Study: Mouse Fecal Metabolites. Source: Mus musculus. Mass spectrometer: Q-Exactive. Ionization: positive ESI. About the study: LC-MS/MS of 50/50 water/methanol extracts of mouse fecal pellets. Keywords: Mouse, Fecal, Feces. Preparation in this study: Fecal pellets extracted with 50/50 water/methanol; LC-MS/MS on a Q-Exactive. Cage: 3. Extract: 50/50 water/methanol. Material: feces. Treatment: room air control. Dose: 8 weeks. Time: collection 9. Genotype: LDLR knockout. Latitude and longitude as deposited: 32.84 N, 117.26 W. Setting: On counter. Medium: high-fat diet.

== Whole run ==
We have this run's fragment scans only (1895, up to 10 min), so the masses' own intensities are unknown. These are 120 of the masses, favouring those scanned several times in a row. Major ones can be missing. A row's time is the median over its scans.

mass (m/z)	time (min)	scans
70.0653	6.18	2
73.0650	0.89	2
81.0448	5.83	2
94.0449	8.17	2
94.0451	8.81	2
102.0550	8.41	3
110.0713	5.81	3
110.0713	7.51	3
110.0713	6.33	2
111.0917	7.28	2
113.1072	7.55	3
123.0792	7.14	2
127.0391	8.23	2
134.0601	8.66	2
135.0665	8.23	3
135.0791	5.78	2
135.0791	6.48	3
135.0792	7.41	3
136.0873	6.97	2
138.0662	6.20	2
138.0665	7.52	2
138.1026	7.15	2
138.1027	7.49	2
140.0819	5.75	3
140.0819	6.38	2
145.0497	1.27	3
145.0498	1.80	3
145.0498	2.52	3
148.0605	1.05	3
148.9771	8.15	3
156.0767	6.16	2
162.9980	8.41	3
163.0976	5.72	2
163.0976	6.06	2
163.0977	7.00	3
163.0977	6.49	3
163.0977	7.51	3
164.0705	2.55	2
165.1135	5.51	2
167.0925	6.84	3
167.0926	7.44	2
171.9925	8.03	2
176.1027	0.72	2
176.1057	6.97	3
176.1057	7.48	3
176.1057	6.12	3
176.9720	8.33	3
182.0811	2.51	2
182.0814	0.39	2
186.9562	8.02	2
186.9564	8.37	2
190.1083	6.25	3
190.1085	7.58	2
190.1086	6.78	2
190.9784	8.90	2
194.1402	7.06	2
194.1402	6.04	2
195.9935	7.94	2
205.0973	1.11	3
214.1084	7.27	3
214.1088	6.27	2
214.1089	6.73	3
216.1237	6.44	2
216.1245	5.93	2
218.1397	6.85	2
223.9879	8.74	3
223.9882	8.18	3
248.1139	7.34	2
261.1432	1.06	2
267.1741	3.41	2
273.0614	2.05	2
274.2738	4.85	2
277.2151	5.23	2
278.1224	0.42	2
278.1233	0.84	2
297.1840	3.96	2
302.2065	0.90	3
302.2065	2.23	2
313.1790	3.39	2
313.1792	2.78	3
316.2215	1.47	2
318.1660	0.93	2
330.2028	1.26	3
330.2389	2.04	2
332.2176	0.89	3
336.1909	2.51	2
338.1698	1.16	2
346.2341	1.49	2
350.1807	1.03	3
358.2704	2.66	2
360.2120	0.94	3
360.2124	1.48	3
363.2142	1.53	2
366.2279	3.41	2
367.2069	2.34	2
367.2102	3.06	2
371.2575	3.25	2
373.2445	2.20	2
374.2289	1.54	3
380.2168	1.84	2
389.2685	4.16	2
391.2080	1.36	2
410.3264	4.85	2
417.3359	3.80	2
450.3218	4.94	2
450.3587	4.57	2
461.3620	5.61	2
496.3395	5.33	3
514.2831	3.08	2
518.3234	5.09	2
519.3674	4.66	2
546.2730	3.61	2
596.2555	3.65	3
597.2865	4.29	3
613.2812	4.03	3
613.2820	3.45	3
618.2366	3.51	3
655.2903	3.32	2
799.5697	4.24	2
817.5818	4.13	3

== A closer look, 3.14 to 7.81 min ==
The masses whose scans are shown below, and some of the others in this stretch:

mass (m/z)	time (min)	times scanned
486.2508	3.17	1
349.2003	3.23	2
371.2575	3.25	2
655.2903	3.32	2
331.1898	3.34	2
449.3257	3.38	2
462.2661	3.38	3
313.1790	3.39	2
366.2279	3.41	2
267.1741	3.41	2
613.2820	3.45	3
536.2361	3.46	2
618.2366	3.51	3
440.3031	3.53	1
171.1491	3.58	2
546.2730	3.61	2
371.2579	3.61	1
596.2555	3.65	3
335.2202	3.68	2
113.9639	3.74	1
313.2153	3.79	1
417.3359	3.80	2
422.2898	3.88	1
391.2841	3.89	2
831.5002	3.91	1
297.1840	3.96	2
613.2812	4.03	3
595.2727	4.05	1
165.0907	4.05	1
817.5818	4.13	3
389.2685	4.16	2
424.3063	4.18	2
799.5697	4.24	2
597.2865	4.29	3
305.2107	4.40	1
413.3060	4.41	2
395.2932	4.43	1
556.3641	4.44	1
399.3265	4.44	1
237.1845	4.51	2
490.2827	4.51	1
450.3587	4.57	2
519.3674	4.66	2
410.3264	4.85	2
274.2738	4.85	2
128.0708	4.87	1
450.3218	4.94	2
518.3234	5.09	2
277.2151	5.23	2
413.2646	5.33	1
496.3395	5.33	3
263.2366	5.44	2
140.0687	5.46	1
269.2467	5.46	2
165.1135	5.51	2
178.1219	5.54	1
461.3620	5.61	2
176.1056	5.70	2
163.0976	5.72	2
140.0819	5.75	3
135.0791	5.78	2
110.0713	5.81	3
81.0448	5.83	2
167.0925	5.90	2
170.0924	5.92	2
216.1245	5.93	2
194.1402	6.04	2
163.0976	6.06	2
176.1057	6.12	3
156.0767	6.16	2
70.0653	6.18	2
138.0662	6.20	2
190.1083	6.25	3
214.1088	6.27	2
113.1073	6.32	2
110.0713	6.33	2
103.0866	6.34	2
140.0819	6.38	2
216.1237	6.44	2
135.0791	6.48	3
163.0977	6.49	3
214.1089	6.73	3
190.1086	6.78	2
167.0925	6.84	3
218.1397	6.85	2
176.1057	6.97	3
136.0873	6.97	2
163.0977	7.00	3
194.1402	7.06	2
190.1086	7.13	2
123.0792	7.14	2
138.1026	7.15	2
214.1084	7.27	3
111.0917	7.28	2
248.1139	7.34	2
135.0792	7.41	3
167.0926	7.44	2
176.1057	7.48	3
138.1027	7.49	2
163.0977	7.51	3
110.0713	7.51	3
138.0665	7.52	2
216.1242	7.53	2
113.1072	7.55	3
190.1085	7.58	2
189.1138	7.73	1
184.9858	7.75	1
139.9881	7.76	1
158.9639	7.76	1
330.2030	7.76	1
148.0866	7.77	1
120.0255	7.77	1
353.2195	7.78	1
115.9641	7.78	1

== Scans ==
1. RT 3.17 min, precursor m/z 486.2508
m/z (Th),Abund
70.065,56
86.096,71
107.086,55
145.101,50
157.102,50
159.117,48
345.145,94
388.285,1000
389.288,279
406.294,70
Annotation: Low-mass fragments fit 157.102 C12H13+, 107.086 C8H11+, 86.096 C5H12N+, 70.065 C4H8N+. No formula scored well. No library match.

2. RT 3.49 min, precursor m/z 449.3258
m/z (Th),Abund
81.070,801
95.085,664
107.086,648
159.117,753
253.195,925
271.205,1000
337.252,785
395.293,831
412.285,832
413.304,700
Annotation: Best ion formula, uncertain: C27H45O5+.
Fragment ions: 81.070 C6H9+; 95.085 C7H11+; 107.086 C8H11+; 159.117 C12H15+; 271.205 C19H27O+; 337.252 C24H33O+; 395.293 C27H39O2+ (loss of 3 H2O); 413.304 C27H41O3+ (loss of 2 H2O)

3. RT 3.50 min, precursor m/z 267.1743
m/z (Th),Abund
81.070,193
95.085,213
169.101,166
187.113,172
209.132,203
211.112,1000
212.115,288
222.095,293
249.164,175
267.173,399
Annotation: Likely formula C19H24O2 ([M+H-H2O]+, ion C19H23O+). A better scan would help confirm this.
Ranked candidates for C19H24O2 [M+H-H2O]+: Methyltrienolone, CC1(O)CCC2C3CCC4=CC(=O)CCC4=C3C=CC21C: 43%; none of these: 57%
Fragment ions: 81.070 C6H9+; 95.085 C7H11+; 169.101 C13H13+ (loss of C6H10O); 187.113 C13H15O+ (loss of C6H8); 209.132 C16H17+ (loss of C3H6O); 211.112 C15H15O+ (loss of C4H8); 249.164 C19H21+ (loss of H2O); 267.173 C19H23O+ (precursor)

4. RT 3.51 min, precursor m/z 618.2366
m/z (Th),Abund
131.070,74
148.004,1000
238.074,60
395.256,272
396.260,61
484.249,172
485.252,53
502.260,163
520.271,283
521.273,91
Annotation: Tentatively 3-Sulfocholyltaurine, CC(CCC(=O)NCCS(=O)(=O)O)C1CCC2C3C(O)CC4CC(OS(=O)(=O)O)CCC4(C)C3CC(O)C12C or a related isomer (C26H45NO10S2, [M+Na]+). Class: Steroids and steroid derivatives.
Ranked candidates for C26H45NO10S2 [M+Na]+: 3-Sulfocholyltaurine, CC(CCC(=O)NCCS(=O)(=O)O)C1CCC2C3C(O)CC4CC(OS(=O)(=O)O)CCC4(C)C3CC(O)C12C: 14%; CC(CCC(=O)NCCS(=O)(=O)O)C1CCC2C3C(OS(=O)(=O)O)CC4CC(O)CCC4(C)C3CC(O)C12C: 9%; CC(CCC(=O)NCCS(=O)(=O)O)C1CCC2C3C(OS(=O)(=O)O)C(O)C4CC(O)CCC4(C)C3CCC12C: 7%; none of these: 70%
Fragment ions: 131.070 C6H11O3+; 238.074 C8H16NO5S+; 520.271 C26H43NNaO6S+ (loss of H2O4S)

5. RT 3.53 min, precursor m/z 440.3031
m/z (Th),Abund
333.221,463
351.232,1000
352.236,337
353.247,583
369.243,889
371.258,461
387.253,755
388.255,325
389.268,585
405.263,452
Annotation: Ion formula C24H42NO6+; adduct and structure open.

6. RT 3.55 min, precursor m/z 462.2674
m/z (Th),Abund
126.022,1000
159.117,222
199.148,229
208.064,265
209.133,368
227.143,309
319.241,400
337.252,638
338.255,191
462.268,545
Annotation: Best ion formula, uncertain: C26H40NO4S+.
Fragment ions: 126.022 C2H8NO3S+; 159.117 C12H15+; 199.148 C15H19+; 208.064 C7H14NO4S+; 209.133 C16H17+; 227.143 C16H19O+; 319.241 C24H31+; 337.252 C24H33O+; 462.268 C26H40NO4S+ (precursor)

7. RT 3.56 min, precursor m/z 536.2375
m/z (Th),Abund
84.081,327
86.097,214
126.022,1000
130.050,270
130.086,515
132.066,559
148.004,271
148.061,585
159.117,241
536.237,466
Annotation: Low-mass fragments fit 159.117 C12H15+, 132.066 C5H10NO3+, 130.050 C5H8NO3+, 86.097 C5H12N+, 84.081 C5H10N+. Possible markers: 86.097 (leucine or isoleucine immonium), 84.081 (lysine or pipecolate immonium). No formula scored well. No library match.

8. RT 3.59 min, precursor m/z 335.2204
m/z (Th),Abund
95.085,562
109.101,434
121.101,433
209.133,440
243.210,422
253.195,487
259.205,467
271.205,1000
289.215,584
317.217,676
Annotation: Likely formula C20H30O4 ([M+H]+, ion C20H31O4+).
Ranked candidates for C20H30O4 [M+H]+: CC1(C(=O)O)CCCC2(C)C3CCC4CC3(CCC12)CC4C(=O)O: 9%; C=CC1(C)CC(O)C2(CCC3C(C)(C(=O)O)CCCC3(C)C2=O)C1: 4%; none of these: 87%
Fragment ions: 95.085 C7H11+; 109.101 C8H13+; 121.101 C9H13+; 243.210 C18H27+ (loss of C2H4O4); 253.195 C19H25+; 259.205 C18H27O+ (loss of C2H4O3); 271.205 C19H27O+ (loss of CH2O2 + H2O); 289.215 C19H29O2+ (loss of CH2O2)

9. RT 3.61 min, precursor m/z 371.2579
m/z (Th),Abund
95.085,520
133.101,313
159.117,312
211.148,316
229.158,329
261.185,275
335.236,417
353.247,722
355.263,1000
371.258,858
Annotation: Ion formula C24H35O3+; adduct and structure open. Class: Steroids and steroid derivatives.
Fragment ions: 95.085 C7H11+; 133.101 C10H13+; 159.117 C12H15+; 211.148 C16H19+; 229.158 C16H21O+; 261.185 C17H25O2+; 335.236 C24H31O+ (loss of 2 H2O); 353.247 C24H33O2+ (loss of H2O); 371.258 C24H35O3+ (precursor)

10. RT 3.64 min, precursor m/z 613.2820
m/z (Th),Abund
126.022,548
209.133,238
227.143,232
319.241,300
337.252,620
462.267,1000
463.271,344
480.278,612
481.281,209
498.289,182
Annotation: Appears at about the same time as scan 4, and together they fit one molecule, C26H45NO10S2, as [M+Na]+ there and [M+NH4]+ here. Tentatively 3-Sulfocholyltaurine, CC(CCC(=O)NCCS(=O)(=O)O)C1CCC2C3C(O)CC4CC(OS(=O)(=O)O)CCC4(C)C3CC(O)C12C or a related isomer (C26H45NO10S2, [M+NH4]+). Class: Steroids and steroid derivatives.
Ranked candidates for C26H45NO10S2 [M+NH4]+: 3-Sulfocholyltaurine, CC(CCC(=O)NCCS(=O)(=O)O)C1CCC2C3C(O)CC4CC(OS(=O)(=O)O)CCC4(C)C3CC(O)C12C: 28%; CC(CCC(=O)NCCS(=O)(=O)O)C1CCC2C3C(OS(=O)(=O)O)CC4CC(O)CCC4(C)C3CC(O)C12C: 14%; CC(CCC(=O)NCCS(=O)(=O)O)C1CCC2C3C(O)CC4CC(O)CCC4(C)C3CC(OS(=O)(=O)O)C12C (in silico): 3%; none of these: 55%
Fragment ions: 126.022 C2H8NO3S+; 227.143 C16H19O+; 462.267 C22H40NO9+; 498.289 C23H48NO6S2+

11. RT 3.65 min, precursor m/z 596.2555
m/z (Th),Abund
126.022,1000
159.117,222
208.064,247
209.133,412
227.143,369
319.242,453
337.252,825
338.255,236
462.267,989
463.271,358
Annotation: Tentatively 3-Sulfocholyltaurine, CC(CCC(=O)NCCS(=O)(=O)O)C1CCC2C3C(O)CC4CC(OS(=O)(=O)O)CCC4(C)C3CC(O)C12C or a related isomer (C26H45NO10S2, [M+H]+). Class: Steroids and steroid derivatives.
Ranked candidates for C26H45NO10S2 [M+H]+: 3-Sulfocholyltaurine, CC(CCC(=O)NCCS(=O)(=O)O)C1CCC2C3C(O)CC4CC(OS(=O)(=O)O)CCC4(C)C3CC(O)C12C: 40%; CC(CCC(=O)NCCS(=O)(=O)O)C1CCC2C3C(OS(=O)(=O)O)CC4CC(O)CCC4(C)C3CC(O)C12C: 13%; CC(CCC(=O)NCCS(=O)(=O)O)C1CCC2C3C(OS(=O)(=O)O)C(O)C4CC(O)CCC4(C)C3CCC12C: 6%; none of these: 41%
Fragment ions: 126.022 C2H8NO3S+; 159.117 C12H15+; 208.064 C7H14NO4S+; 209.133 C16H17+; 227.143 C16H19O+; 319.242 C24H31+; 337.252 C24H33O+; 462.267 C22H40NO9+

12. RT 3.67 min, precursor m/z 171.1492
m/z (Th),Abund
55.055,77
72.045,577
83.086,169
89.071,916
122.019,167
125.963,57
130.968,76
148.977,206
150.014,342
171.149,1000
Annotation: Tentatively 3-Cyclohexyl-1,1-dimethylurea, CN(C)C(=O)NC1CCCCC1 (C9H18N2O, [M+H]+).
Ranked candidates for C9H18N2O [M+H]+: 3-Cyclohexyl-1,1-dimethylurea, CN(C)C(=O)NC1CCCCC1: 62%; none of these: 38%
Fragment ions: 55.055 C4H7+; 72.045 C3H6NO+ (loss of C6H13N); 83.086 C6H11+ (loss of C3H8N2O); 89.071 C3H9N2O+ (loss of C6H10); 171.149 C9H19N2O+ (precursor)

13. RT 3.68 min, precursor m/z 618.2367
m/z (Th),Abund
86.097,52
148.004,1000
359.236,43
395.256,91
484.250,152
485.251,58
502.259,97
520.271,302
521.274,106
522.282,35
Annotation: Tentatively 3-Sulfocholyltaurine, CC(CCC(=O)NCCS(=O)(=O)O)C1CCC2C3C(O)CC4CC(OS(=O)(=O)O)CCC4(C)C3CC(O)C12C or a related isomer (C26H45NO10S2, [M+Na]+). Class: Steroids and steroid derivatives.
Ranked candidates for C26H45NO10S2 [M+Na]+: 3-Sulfocholyltaurine, CC(CCC(=O)NCCS(=O)(=O)O)C1CCC2C3C(O)CC4CC(OS(=O)(=O)O)CCC4(C)C3CC(O)C12C: 14%; CC(CCC(=O)NCCS(=O)(=O)O)C1CCC2C3C(OS(=O)(=O)O)CC4CC(O)CCC4(C)C3CC(O)C12C: 9%; CC(CCC(=O)NCCS(=O)(=O)O)C1CCC2C3C(OS(=O)(=O)O)C(O)C4CC(O)CCC4(C)C3CCC12C: 7%; none of these: 70%
Fragment ions: 86.097 C5H12N+; 520.271 C26H43NNaO6S+ (loss of H2O4S)

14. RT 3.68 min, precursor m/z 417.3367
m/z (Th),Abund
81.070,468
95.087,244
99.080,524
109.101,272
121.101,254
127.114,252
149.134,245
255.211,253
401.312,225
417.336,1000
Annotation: Ion formula C27H45O3+; adduct and structure open. A better scan would help confirm this.

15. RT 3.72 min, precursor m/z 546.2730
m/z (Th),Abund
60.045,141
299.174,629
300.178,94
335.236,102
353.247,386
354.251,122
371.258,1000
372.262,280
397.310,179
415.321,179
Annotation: Best ion formula, uncertain: C26H44NO9S+.
Fragment ions: 299.174 C15H25NO5+•; 335.236 C24H31O+; 353.247 C24H33O2+; 371.258 C24H35O3+

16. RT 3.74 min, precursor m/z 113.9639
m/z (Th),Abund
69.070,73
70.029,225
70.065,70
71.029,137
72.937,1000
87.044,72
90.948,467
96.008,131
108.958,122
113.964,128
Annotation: Reads as iron adduct ion (FeC2H4NO+).

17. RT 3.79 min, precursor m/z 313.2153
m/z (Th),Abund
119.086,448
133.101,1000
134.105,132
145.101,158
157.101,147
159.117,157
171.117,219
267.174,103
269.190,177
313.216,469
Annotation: Best ion formula, uncertain: C21H29O2+.
Fragment ions: 119.086 C9H11+; 133.101 C10H13+; 145.101 C11H13+; 157.101 C12H13+; 159.117 C12H15+; 171.117 C13H15+; 267.174 C19H23O+ (loss of C2H6O); 269.190 C19H25O+ (loss of C2H4O); 313.216 C21H29O2+ (precursor)

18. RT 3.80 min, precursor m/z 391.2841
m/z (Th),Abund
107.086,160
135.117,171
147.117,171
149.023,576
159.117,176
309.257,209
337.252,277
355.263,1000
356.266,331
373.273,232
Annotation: Likely 12-Ketolithocholic acid, CC(CCC(=O)O)C1CCC2C3CCC4CC(O)CCC4(C)C3CC(=O)C12C or a close isomer (C24H38O4, [M+H]+). Class: Steroids and steroid derivatives.
Ranked candidates for C24H38O4 [M+H]+: 12-Ketolithocholic acid, CC(CCC(=O)O)C1CCC2C3CCC4CC(O)CCC4(C)C3CC(=O)C12C: 28%; 3beta-Hydroxy-11-oxo-5beta-cholan-24-oic Acid, CC(CCC(=O)O)C1CCC2C3CCC4CC(O)CCC4(C)C3C(=O)CC12C: 12%; 3alpha,7beta-Dihydroxy-5beta-chol-22-en-24-oic Acid, CC(C=CC(=O)O)C1CCC2C3C(O)CC4CC(O)CCC4(C)C3CCC12C: 6%; 7beta-Hydroxy-12-oxo-5beta-cholan-24-oic Acid, CC(CCC(=O)O)C1CCC2C3C(O)CC4CCCCC4(C)C3CC(=O)C12C: 5%; none of these: 49%
Fragment ions: 107.086 C8H11+; 135.117 C10H15+; 147.117 C11H15+; 149.023 C8H5O3+; 159.117 C12H15+; 309.257 C23H33+; 337.252 C24H33O+ (loss of 3 H2O); 355.263 C24H35O2+ (loss of 2 H2O); 373.273 C24H37O3+ (loss of H2O)

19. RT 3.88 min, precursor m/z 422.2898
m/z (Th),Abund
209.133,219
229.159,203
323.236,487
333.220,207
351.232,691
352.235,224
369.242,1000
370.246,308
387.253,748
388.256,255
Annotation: Tentatively 3a-7,12-diketo-cholanic-acid, CC(CCC(=O)O)C1CCC2C3C(=O)CC4CC(O)CCC4(C)C3CC(=O)C12C or a related isomer (C24H36O5, [M+NH4]+). Class: Steroids and steroid derivatives.
Ranked candidates for C24H36O5 [M+NH4]+: 3a-7,12-diketo-cholanic-acid, CC(CCC(=O)O)C1CCC2C3C(=O)CC4CC(O)CCC4(C)C3CC(=O)C12C: 34%; 3alpha-Hydroxy-1,7-dioxo-5beta-cholan-24-oic Acid, CC(CCC(=O)O)C1CCC2C3C(=O)CC4CC(O)CC(=O)C4(C)C3CCC12C: 5%; CC(CCC(=O)O)C1CCC2C3CC(=O)C4CC(=O)CCC4(C)C3CC(O)C12C: 3%; none of these: 58%
Fragment ions: 209.133 C16H17+; 229.159 C16H21O+; 323.236 C23H31O+; 333.220 C24H29O+; 351.232 C24H31O2+; 369.242 C24H33O3+ (loss of 2 H2O + NH3); 387.253 C24H35O4+ (loss of H2O + NH3)

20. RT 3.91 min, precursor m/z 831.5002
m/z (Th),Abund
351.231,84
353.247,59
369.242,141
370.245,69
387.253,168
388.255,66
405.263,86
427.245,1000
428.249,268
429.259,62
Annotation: Comes out with scan 19, and together they fit one molecule, C24H36O5, as [M+NH4]+ there and [2M+Na]+ here. The ion is then C48H72NaO10+.

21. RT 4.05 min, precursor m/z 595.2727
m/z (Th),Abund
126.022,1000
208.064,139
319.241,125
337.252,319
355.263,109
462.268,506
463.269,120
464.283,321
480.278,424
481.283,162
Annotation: Ion formula C26H47N2O9S2+; adduct and structure open. Another ion of the same compound would help confirm this.
Fragment ions: 126.022 C2H8NO3S+; 208.064 C7H14NO4S+; 355.263 C24H35O2+; 480.278 C23H46NO5S2+

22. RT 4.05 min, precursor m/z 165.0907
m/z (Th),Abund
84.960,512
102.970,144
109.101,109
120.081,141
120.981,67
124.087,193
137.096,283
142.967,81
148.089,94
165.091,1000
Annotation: Losses from the precursor: CO to 137.096. Low-mass fragments fit 120.081 C8H10N+, 109.101 C8H13+. Possible markers: 120.081 (phenylalanine immonium). No formula scored well. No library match.

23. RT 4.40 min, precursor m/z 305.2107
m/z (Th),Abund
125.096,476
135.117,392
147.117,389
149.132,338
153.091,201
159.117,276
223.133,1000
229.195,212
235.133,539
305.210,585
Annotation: Ion formula C19H29O3+; adduct and structure open.
Fragment ions: 125.096 C8H13O+; 135.117 C10H15+; 147.117 C11H15+; 149.132 C11H17+; 153.091 C9H13O2+; 159.117 C12H15+; 223.133 C13H19O3+ (loss of C6H10); 229.195 C17H25+ (loss of C2H4O3); 235.133 C14H19O3+ (loss of C5H10); 305.210 C19H29O3+ (precursor)

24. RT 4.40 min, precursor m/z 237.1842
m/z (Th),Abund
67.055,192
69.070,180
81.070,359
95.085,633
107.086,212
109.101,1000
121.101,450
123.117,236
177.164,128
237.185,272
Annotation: Likely formula C15H24O2 ([M+H]+, ion C15H25O2+).
Fragment ions: 67.055 C5H7+; 69.070 C5H9+; 81.070 C6H9+; 95.085 C7H11+; 107.086 C8H11+; 109.101 C8H13+; 121.101 C9H13+; 123.117 C9H15+; 177.164 C13H21+ (loss of C2H4O2); 237.185 C15H25O2+ (precursor)

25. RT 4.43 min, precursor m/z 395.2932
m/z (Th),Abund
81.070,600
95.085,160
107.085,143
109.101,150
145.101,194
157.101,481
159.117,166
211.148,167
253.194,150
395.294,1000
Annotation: Ion formula C27H39O2+; adduct and structure open. Class: Steroids and steroid derivatives.
Fragment ions: 81.070 C6H9+; 95.085 C7H11+; 107.085 C8H11+; 109.101 C8H13+; 145.101 C11H13+; 157.101 C12H13+; 159.117 C12H15+; 211.148 C16H19+; 253.194 C19H25+; 395.294 C27H39O2+ (precursor)

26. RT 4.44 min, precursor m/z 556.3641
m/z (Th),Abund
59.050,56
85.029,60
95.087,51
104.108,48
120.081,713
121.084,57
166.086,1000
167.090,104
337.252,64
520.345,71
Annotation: [M+H]+ of C33H49NO6: Phe-CA, CC(CCC(=O)NC(Cc1ccccc1)C(=O)O)C1CCC2C3C(O)CC4CC(O)CCC4(C)C3CC(O)C12C, or an isomer much like it. Class: Steroids and steroid derivatives.
Fragment ions: 59.050 C3H7O+; 85.029 C4H5O2+; 95.087 C7H11+; 104.108 C5H14NO+; 120.081 C8H10N+; 166.086 C9H12NO2+; 337.252 C24H33O+; 520.345 C33H46NO4+ (loss of 2 H2O)

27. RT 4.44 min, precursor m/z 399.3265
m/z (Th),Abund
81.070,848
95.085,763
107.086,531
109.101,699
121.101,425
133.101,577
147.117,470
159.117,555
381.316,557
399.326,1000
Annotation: Best ion formula, uncertain: C27H43O2+.
Fragment ions: 81.070 C6H9+; 95.085 C7H11+; 107.086 C8H11+; 109.101 C8H13+; 121.101 C9H13+; 133.101 C10H13+; 147.117 C11H15+; 159.117 C12H15+; 381.316 C27H41O+ (loss of H2O); 399.326 C27H43O2+ (precursor)

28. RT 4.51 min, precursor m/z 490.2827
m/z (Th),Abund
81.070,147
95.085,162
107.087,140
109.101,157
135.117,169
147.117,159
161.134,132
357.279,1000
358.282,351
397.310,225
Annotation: Best ion formula, uncertain: C24H44NO7S+. A better scan would help confirm this.

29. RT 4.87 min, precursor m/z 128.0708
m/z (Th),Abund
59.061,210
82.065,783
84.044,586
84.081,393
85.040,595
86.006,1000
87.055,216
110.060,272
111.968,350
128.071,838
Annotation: Ion formula C6H10NO2+; adduct and structure open.

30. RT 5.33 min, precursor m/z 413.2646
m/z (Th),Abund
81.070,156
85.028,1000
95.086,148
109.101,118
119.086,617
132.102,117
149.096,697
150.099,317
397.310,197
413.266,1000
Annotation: Low-mass fragments fit 119.086 C9H11+, 109.101 C8H13+, 95.086 C7H11+, 85.028 C4H5O2+, 81.070 C6H9+. Tentative formulas, best first: C21H37N2O6+, score 0.31. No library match.

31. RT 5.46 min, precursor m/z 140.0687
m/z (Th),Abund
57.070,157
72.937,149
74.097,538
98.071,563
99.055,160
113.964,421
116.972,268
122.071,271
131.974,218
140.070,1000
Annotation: Low-mass fragments fit 99.055 C4H7N2O+, 57.070 C4H9+. No formula scored well. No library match.

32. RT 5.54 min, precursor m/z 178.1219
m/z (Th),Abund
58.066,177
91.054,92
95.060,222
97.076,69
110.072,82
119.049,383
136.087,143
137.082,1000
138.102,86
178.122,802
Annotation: Ion formula C11H16NO+; adduct and structure open. A better scan would help confirm this.

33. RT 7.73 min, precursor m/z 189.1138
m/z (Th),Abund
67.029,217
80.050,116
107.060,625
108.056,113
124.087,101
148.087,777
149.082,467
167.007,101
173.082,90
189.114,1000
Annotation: Best ion formula, uncertain: C10H13N4+. Possibly formed in the source.
Fragment ions: 67.029 C3H3N2+; 80.050 C5H6N+; 107.060 C6H7N2+ (loss of C4H6N2); 108.056 C5H6N3+ (loss of C5H7N); 124.087 C6H10N3+ (loss of C4H3N); 148.087 C8H10N3+ (loss of C2H3N); 149.082 C7H9N4+ (loss of C3H4); 173.082 C9H9N4+ (loss of CH4); 189.114 C10H13N4+ (precursor)

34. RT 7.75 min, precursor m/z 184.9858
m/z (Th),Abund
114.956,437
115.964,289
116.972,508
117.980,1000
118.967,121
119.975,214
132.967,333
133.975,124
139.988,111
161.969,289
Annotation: Reads as inorganic or metal-containing ion.

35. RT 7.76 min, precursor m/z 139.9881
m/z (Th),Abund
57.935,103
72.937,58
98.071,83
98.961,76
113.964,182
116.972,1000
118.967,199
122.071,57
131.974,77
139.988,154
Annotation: Reads as inorganic or metal-containing ion.

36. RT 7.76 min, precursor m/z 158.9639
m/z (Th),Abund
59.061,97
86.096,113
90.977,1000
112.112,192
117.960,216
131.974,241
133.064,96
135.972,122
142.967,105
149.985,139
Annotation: Reads as salt cluster ion.

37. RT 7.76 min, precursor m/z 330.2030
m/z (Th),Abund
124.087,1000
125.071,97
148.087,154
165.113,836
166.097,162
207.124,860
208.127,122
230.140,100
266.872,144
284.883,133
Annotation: No formula scored well. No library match.

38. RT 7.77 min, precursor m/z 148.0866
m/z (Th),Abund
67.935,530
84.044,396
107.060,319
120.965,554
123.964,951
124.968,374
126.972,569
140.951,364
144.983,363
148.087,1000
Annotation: Best ion formula, uncertain: C8H10N3+. A better scan would help confirm this. Some main peaks are unassigned, so the spectrum may be mixed.

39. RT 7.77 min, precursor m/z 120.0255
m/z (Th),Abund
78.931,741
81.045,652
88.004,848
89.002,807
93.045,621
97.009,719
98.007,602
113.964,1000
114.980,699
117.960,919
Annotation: Reads as inorganic or metal-containing ion. A better scan would help confirm this.

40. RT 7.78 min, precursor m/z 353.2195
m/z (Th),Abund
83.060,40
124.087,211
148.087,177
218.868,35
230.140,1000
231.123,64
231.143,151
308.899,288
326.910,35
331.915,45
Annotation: Reads as magnesium adduct ion (MgC13H35N3O4S+).

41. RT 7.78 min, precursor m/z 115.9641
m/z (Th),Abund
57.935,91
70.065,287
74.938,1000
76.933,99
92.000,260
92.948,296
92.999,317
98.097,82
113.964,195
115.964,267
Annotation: Reads as nickel adduct ion (NiC2H4NO+).

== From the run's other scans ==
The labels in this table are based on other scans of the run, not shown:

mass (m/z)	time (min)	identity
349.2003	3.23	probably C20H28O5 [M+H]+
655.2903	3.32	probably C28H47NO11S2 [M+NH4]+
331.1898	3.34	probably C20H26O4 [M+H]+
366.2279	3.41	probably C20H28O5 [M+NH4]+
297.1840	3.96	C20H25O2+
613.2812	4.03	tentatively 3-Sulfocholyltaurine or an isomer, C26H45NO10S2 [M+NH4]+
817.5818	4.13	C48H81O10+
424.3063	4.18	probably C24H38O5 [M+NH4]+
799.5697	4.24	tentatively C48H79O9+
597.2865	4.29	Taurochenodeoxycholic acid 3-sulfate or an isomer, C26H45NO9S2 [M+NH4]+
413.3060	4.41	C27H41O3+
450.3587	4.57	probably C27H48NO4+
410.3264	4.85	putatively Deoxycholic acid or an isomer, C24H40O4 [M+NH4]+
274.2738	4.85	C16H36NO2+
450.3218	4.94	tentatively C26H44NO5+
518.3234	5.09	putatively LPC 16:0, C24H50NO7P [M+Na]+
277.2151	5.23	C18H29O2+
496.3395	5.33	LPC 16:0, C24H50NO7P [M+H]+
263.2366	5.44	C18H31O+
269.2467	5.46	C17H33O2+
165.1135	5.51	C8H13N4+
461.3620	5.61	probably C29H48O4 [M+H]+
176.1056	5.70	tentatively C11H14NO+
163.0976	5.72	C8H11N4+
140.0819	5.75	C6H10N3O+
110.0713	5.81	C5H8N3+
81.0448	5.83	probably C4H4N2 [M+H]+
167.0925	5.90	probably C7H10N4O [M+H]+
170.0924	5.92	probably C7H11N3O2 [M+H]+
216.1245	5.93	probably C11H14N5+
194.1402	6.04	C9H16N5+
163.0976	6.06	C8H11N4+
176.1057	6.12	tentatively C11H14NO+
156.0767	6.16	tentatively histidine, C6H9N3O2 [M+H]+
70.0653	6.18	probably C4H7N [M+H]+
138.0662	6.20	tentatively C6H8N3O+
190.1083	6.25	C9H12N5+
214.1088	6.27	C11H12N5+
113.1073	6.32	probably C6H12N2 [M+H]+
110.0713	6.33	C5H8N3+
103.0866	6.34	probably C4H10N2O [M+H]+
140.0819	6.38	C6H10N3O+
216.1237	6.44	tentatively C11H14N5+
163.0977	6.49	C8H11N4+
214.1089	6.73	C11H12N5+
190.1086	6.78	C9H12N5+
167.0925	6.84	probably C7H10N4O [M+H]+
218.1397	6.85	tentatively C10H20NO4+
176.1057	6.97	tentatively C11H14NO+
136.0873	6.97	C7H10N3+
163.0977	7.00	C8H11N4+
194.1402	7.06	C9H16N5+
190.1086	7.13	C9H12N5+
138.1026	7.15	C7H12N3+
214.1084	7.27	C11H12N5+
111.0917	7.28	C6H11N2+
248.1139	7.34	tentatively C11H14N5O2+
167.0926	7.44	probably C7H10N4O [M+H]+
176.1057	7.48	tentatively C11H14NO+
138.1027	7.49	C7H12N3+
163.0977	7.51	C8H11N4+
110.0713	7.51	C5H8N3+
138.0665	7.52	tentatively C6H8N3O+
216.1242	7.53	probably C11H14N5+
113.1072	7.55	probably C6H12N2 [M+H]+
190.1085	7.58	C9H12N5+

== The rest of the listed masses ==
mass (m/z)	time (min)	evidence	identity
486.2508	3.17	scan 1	no label
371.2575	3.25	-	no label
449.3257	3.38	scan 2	tentatively C27H45O5+
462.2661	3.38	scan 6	tentatively C26H40NO4S+
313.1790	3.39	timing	probably [M+H-H2O]+ of the molecule that gives 331.1898 (C20H26O4)
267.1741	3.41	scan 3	probably C19H24O2 [M+H-H2O]+
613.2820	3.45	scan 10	tentatively 3-Sulfocholyltaurine or an isomer, C26H45NO10S2 [M+NH4]+
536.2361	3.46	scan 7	no label
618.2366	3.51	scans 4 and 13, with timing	probably [M+Na]+ of the molecule that gives 613.2820 (tentatively 3-Sulfocholyltaurine or an isomer)
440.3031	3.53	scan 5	probably C24H42NO6+
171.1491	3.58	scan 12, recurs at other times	tentatively 3-Cyclohexyl-1,1-dimethylurea, C9H18N2O [M+H]+ (perhaps background, or a peak's tail)
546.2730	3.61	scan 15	tentatively C26H44NO9S+
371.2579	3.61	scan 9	C24H35O3+
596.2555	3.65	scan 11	tentatively 3-Sulfocholyltaurine or an isomer, C26H45NO10S2 [M+H]+
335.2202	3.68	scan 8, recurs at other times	probably C20H30O4 [M+H]+ (perhaps background, or a peak's tail)
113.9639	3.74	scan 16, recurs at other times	probably an iron adduct ion (perhaps background, or a peak's tail)
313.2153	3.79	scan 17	tentatively C21H29O2+
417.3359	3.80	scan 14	probably C27H45O3+
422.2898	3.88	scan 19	tentatively 3a-7,12-diketo-cholanic-acid or an isomer, C24H36O5 [M+NH4]+
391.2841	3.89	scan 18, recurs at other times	likely 12-Ketolithocholic acid or an isomer, C24H38O4 [M+H]+ (perhaps background, or a peak's tail)
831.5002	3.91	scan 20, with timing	probably [2M+Na]+ of the molecule that gives 422.2898 (tentatively 3a-7,12-diketo-cholanic-acid or an isomer)
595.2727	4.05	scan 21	probably C26H47N2O9S2+
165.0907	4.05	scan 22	no label
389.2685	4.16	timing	probably [M+H-H2O]+ of the molecule that gives 424.3063 (C24H38O5)
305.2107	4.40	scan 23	C19H29O3+
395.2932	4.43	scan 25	C27H39O2+
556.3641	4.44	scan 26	Phe-CA or an isomer, C33H49NO6 [M+H]+
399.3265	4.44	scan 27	tentatively C27H43O2+
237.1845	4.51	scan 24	probably C15H24O2 [M+H]+
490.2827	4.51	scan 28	tentatively C24H44NO7S+
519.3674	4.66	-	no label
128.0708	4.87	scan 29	probably C6H10NO2+
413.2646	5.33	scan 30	no label
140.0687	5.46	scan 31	no label
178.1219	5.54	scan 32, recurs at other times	probably C11H16NO+ (perhaps background, or a peak's tail)
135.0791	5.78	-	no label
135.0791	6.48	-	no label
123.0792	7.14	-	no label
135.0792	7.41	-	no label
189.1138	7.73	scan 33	tentatively C10H13N4+
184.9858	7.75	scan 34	probably an inorganic or metal-containing ion
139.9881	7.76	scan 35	probably an inorganic or metal-containing ion
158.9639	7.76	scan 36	probably a salt cluster ion
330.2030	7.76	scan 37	no label
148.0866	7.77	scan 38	tentatively C8H10N3+ (the spectrum may be mixed)
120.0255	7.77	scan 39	probably an inorganic or metal-containing ion
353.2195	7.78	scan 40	probably a magnesium adduct ion
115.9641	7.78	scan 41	probably a nickel adduct ion

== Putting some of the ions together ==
- At 3.34 min, 2 masses probably come from one molecule, C20H26O4: 331.1898 [M+H]+ and 313.1790 [M+H-H2O]+.
- At 3.45 min, 2 masses probably come from one molecule, tentatively 3-Sulfocholyltaurine or an isomer (C26H45NO10S2): 613.2820 [M+NH4]+ and 618.2366 [M+Na]+.
- At 3.88 min, 2 masses probably come from one molecule, tentatively 3a-7,12-diketo-cholanic-acid or an isomer (C24H36O5): 422.2898 [M+NH4]+ and 831.5002 [2M+Na]+.
- At 4.18 min, 2 masses probably come from one molecule, C24H38O5: 424.3063 [M+NH4]+ and 389.2685 [M+H-H2O]+.